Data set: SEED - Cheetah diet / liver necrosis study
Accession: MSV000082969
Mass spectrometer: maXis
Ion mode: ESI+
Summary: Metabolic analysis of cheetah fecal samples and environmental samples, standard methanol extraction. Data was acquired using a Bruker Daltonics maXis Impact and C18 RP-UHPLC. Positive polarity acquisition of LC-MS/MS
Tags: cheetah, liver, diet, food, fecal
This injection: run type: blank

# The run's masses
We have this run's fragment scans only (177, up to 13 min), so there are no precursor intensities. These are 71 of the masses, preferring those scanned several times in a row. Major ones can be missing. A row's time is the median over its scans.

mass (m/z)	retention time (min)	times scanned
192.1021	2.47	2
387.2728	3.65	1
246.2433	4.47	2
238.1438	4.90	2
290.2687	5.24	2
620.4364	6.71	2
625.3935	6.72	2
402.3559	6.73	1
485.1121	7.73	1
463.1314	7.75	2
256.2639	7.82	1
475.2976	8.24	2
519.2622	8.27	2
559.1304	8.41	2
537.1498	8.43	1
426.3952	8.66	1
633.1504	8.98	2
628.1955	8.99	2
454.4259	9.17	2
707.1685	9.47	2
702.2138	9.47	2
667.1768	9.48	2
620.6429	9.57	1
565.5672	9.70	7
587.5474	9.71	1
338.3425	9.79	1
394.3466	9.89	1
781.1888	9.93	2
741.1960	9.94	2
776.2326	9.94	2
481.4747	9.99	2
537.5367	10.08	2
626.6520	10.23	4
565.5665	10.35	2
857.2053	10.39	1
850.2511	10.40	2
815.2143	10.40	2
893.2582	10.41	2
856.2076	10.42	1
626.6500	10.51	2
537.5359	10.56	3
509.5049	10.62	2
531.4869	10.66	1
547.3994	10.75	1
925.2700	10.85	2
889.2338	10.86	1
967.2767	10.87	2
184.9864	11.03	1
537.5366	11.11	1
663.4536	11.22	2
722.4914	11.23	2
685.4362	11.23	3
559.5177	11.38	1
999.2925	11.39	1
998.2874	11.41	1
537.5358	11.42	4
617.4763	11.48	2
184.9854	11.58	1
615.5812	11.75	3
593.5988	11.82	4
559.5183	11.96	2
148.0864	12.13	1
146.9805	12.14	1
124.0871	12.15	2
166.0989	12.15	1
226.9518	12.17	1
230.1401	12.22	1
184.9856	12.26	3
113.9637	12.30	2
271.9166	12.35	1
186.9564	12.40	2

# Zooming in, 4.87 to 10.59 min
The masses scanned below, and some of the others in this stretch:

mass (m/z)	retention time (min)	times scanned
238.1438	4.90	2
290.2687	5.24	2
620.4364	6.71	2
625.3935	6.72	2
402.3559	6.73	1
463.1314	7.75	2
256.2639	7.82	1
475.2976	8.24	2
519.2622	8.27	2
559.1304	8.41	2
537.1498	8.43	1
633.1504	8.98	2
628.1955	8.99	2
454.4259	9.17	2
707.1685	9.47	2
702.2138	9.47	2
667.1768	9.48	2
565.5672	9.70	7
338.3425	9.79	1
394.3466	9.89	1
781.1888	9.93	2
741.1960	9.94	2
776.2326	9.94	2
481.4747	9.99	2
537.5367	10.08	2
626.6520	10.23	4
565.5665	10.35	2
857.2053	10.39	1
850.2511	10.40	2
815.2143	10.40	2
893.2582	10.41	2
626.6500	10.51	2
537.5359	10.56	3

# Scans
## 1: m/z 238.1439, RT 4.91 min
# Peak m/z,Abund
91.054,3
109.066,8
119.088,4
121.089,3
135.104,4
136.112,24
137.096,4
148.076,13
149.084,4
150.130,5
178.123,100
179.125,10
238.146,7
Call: Likely formula C13H19NO3 ([M+H]+, ion C13H20NO3+).
Assigned peaks: m/z 109.066 C7H9O+ (C6H11NO2 lost) | m/z 136.112 C9H14N+ (C4H6O3 lost) | m/z 148.076 C9H10NO+ (C4H10O2 lost) | m/z 178.123 C11H16NO+ (C2H4O2 lost) | m/z 238.146 precursor

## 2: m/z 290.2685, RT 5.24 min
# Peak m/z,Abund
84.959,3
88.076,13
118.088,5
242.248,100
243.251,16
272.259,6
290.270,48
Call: Likely formula C16H35NO3 ([M+H]+, ion C16H36NO3+).
Assigned peaks: m/z 88.076 C4H10NO+ | m/z 242.248 C15H32NO+ (CH4O2 lost) | m/z 272.259 C16H34NO2+ (H2O lost) | m/z 290.270 precursor
Candidates for C16H35NO3 [M+H]+, with the chance of each: N,N-bis(2-hydroxyethyl)dodecan-1-amine oxide, CCCCCCCCCCCC[N+]([O-])(CCO)CCO, p=0.46 | none of these, p=0.54

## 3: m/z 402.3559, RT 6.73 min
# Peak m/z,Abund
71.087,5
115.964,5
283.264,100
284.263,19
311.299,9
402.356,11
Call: Composition C23H48NO4+; not identified further. This scan alone may not settle the call.
Assigned peaks: m/z 283.264 C18H35O2+ (C5H13NO2 lost) | m/z 402.356 precursor

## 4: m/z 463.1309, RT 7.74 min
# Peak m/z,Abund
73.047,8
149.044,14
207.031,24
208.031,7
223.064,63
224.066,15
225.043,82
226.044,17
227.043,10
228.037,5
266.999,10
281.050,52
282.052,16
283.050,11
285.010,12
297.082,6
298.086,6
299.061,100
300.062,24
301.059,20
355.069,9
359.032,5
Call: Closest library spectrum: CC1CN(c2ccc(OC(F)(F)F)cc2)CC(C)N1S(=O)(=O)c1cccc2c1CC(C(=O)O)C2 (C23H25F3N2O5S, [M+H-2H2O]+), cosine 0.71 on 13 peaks; too weak to name it.

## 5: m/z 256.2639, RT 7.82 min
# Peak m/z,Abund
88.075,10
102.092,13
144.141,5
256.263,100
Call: Likely formula C16H33NO ([M+H]+, ion C16H34NO+).
Assigned peaks: m/z 88.075 C4H10NO+ (C12H24 lost) | m/z 102.092 C5H12NO+ (C11H22 lost) | m/z 256.263 precursor
Candidates for C16H33NO [M+H]+, with the chance of each: N-methylpentadecanamide, CCCCCCCCCCCCCCC(=O)NC, p=0.07 | N,N-dimethyltetradecanamide, CCCCCCCCCCCCCC(=O)N(C)C, p=0.04 | N-undecylpentanamide, CCCCCCCCCCCNC(=O)CCCC, p=0.03 | none of these, p=0.86

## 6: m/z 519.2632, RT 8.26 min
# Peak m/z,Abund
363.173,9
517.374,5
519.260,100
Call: Tentative composition C32H36N2NaO3+. This ion alone may not settle the call.

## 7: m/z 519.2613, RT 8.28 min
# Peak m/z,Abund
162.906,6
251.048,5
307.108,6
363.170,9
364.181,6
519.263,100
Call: Tentative composition C32H36N2NaO3+. This ion alone may not settle the call.

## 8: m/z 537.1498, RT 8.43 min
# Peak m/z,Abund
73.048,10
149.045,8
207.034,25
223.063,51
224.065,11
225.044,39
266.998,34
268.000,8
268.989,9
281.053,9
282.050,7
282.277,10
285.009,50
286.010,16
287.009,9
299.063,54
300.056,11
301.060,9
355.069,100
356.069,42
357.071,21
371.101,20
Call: Reads as siloxane background ion.

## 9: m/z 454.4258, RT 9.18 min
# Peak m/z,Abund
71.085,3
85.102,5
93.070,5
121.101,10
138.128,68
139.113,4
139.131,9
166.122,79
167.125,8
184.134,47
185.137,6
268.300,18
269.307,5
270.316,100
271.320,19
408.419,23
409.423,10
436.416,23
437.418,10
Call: [M+H]+ of C28H55NO3; a weak lead is 10-(octadecylamino)-10-oxodecanoic acid, CCCCCCCCCCCCCCCCCCNC(=O)CCCCCCCCC(=O)O or something close to it.
Assigned peaks: m/z 85.102 C6H13+ | m/z 93.070 C7H9+ | m/z 121.101 C9H13+ | m/z 138.128 C9H16N+ | m/z 166.122 C10H16NO+ | m/z 184.134 C10H18NO2+ | m/z 268.300 C18H38N+ (C10H18O3 lost) | m/z 270.316 C18H40N+ (C10H16O3 lost) | m/z 408.419 C27H54NO+ (CH2O2 lost) | m/z 436.416 C28H54NO2+ (H2O lost)

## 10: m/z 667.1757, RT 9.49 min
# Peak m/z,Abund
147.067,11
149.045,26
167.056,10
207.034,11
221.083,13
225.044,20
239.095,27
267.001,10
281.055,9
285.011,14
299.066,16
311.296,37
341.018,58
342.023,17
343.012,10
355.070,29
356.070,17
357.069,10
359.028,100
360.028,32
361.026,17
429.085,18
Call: Reads as siloxane background ion.

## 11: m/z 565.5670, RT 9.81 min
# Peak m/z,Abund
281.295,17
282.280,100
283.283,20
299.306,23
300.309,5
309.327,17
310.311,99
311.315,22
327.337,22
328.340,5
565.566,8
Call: [M+H]+ of C36H72N2O2; probably N-[2-(hexadecanoylamino)ethyl]octadecanamide, CCCCCCCCCCCCCCCCCC(=O)NCCNC(=O)CCCCCCCCCCCCCCC or a near isomer. Class: Fatty Acyls.
Assigned peaks: m/z 281.295 C18H37N2+ | m/z 282.280 C18H36NO+ | m/z 299.306 C18H39N2O+ | m/z 309.327 C20H41N2+ | m/z 310.311 C20H40NO+ | m/z 327.337 C20H43N2O+ | m/z 565.566 precursor

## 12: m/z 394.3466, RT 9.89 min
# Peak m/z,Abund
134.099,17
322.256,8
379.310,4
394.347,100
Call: Composition C28H44N+; not identified further. This scan alone may not settle the call.

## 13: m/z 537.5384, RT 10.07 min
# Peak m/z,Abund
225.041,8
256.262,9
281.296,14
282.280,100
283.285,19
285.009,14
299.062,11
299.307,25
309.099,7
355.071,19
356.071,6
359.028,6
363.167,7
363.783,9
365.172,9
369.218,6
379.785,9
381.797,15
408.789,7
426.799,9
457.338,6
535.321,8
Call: Tentative composition C34H69N2O2+. This scan alone may not settle the call.
Assigned peaks: m/z 281.296 C18H37N2+ | m/z 282.280 C18H36NO+ | m/z 299.307 C18H39N2O+
Candidates for C34H68N2O2 [M+H]+, with the chance of each: N-[2-(hexadecanoylamino)ethyl]hexadecanamide, CCCCCCCCCCCCCCCC(=O)NCCNC(=O)CCCCCCCCCCCCCCC, p=0.35 | 2-hexyl-N-[2-(2-hexyldecanoylamino)ethyl]decanamide, CCCCCCCCC(CCCCCC)C(=O)NCCNC(=O)C(CCCCCC)CCCCCCCC, p=0.04 | none of these, p=0.61

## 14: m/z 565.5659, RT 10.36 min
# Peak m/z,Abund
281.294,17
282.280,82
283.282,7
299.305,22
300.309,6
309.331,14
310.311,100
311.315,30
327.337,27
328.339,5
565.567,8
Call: [M+H]+ of C36H72N2O2; probably N-[2-(hexadecanoylamino)ethyl]octadecanamide, CCCCCCCCCCCCCCCCCC(=O)NCCNC(=O)CCCCCCCCCCCCCCC or a near isomer.
Assigned peaks: m/z 281.294 C18H37N2+ | m/z 282.280 C18H36NO+ | m/z 299.305 C18H39N2O+ | m/z 310.311 C20H40NO+ | m/z 327.337 C20H43N2O+ | m/z 565.567 precursor

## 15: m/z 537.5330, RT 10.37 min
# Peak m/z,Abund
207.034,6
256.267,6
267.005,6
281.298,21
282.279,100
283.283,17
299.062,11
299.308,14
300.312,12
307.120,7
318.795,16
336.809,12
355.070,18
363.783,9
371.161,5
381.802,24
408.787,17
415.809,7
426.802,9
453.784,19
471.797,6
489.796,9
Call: [M+H]+ of C34H68N2O2; a weak lead is N-[2-(hexadecanoylamino)ethyl]hexadecanamide, CCCCCCCCCCCCCCCC(=O)NCCNC(=O)CCCCCCCCCCCCCCC or something close to it.

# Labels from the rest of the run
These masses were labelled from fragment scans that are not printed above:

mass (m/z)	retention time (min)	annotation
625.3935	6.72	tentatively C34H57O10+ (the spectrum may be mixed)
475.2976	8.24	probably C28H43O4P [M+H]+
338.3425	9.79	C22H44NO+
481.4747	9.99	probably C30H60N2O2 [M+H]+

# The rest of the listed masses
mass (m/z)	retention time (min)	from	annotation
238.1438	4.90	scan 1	probably C13H19NO3 [M+H]+
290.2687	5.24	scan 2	probably C16H35NO3 [M+H]+
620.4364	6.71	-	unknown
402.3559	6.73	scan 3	probably C23H48NO4+
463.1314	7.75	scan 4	unknown
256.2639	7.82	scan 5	probably C16H33NO [M+H]+
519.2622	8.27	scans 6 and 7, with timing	tentatively C32H36N2NaO3+, though it may just be [M+2Na-H]+ of the molecule that gives 475.2976 (C28H43O4P)
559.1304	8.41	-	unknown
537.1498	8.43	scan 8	probably a siloxane background ion
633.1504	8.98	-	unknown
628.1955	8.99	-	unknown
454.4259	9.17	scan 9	tentatively 10-(octadecylamino)-10-oxodecanoic acid or an isomer, C28H55NO3 [M+H]+, usually a lab contaminant
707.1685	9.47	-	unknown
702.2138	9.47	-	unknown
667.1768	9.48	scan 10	probably a siloxane background ion
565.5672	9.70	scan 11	likely N-[2-(hexadecanoylamino)ethyl]octadecanamide or an isomer, C36H72N2O2 [M+H]+, usually a lab contaminant
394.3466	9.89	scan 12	probably C28H44N+
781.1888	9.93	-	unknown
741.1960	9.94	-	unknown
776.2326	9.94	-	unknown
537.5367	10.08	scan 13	tentatively C34H69N2O2+
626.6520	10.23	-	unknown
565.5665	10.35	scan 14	likely N-[2-(hexadecanoylamino)ethyl]octadecanamide or an isomer, C36H72N2O2 [M+H]+, usually a lab contaminant
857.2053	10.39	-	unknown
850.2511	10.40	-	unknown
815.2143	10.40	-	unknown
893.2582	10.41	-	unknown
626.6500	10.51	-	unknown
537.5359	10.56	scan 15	tentatively N-[2-(hexadecanoylamino)ethyl]hexadecanamide or an isomer, C34H68N2O2 [M+H]+, usually a lab contaminant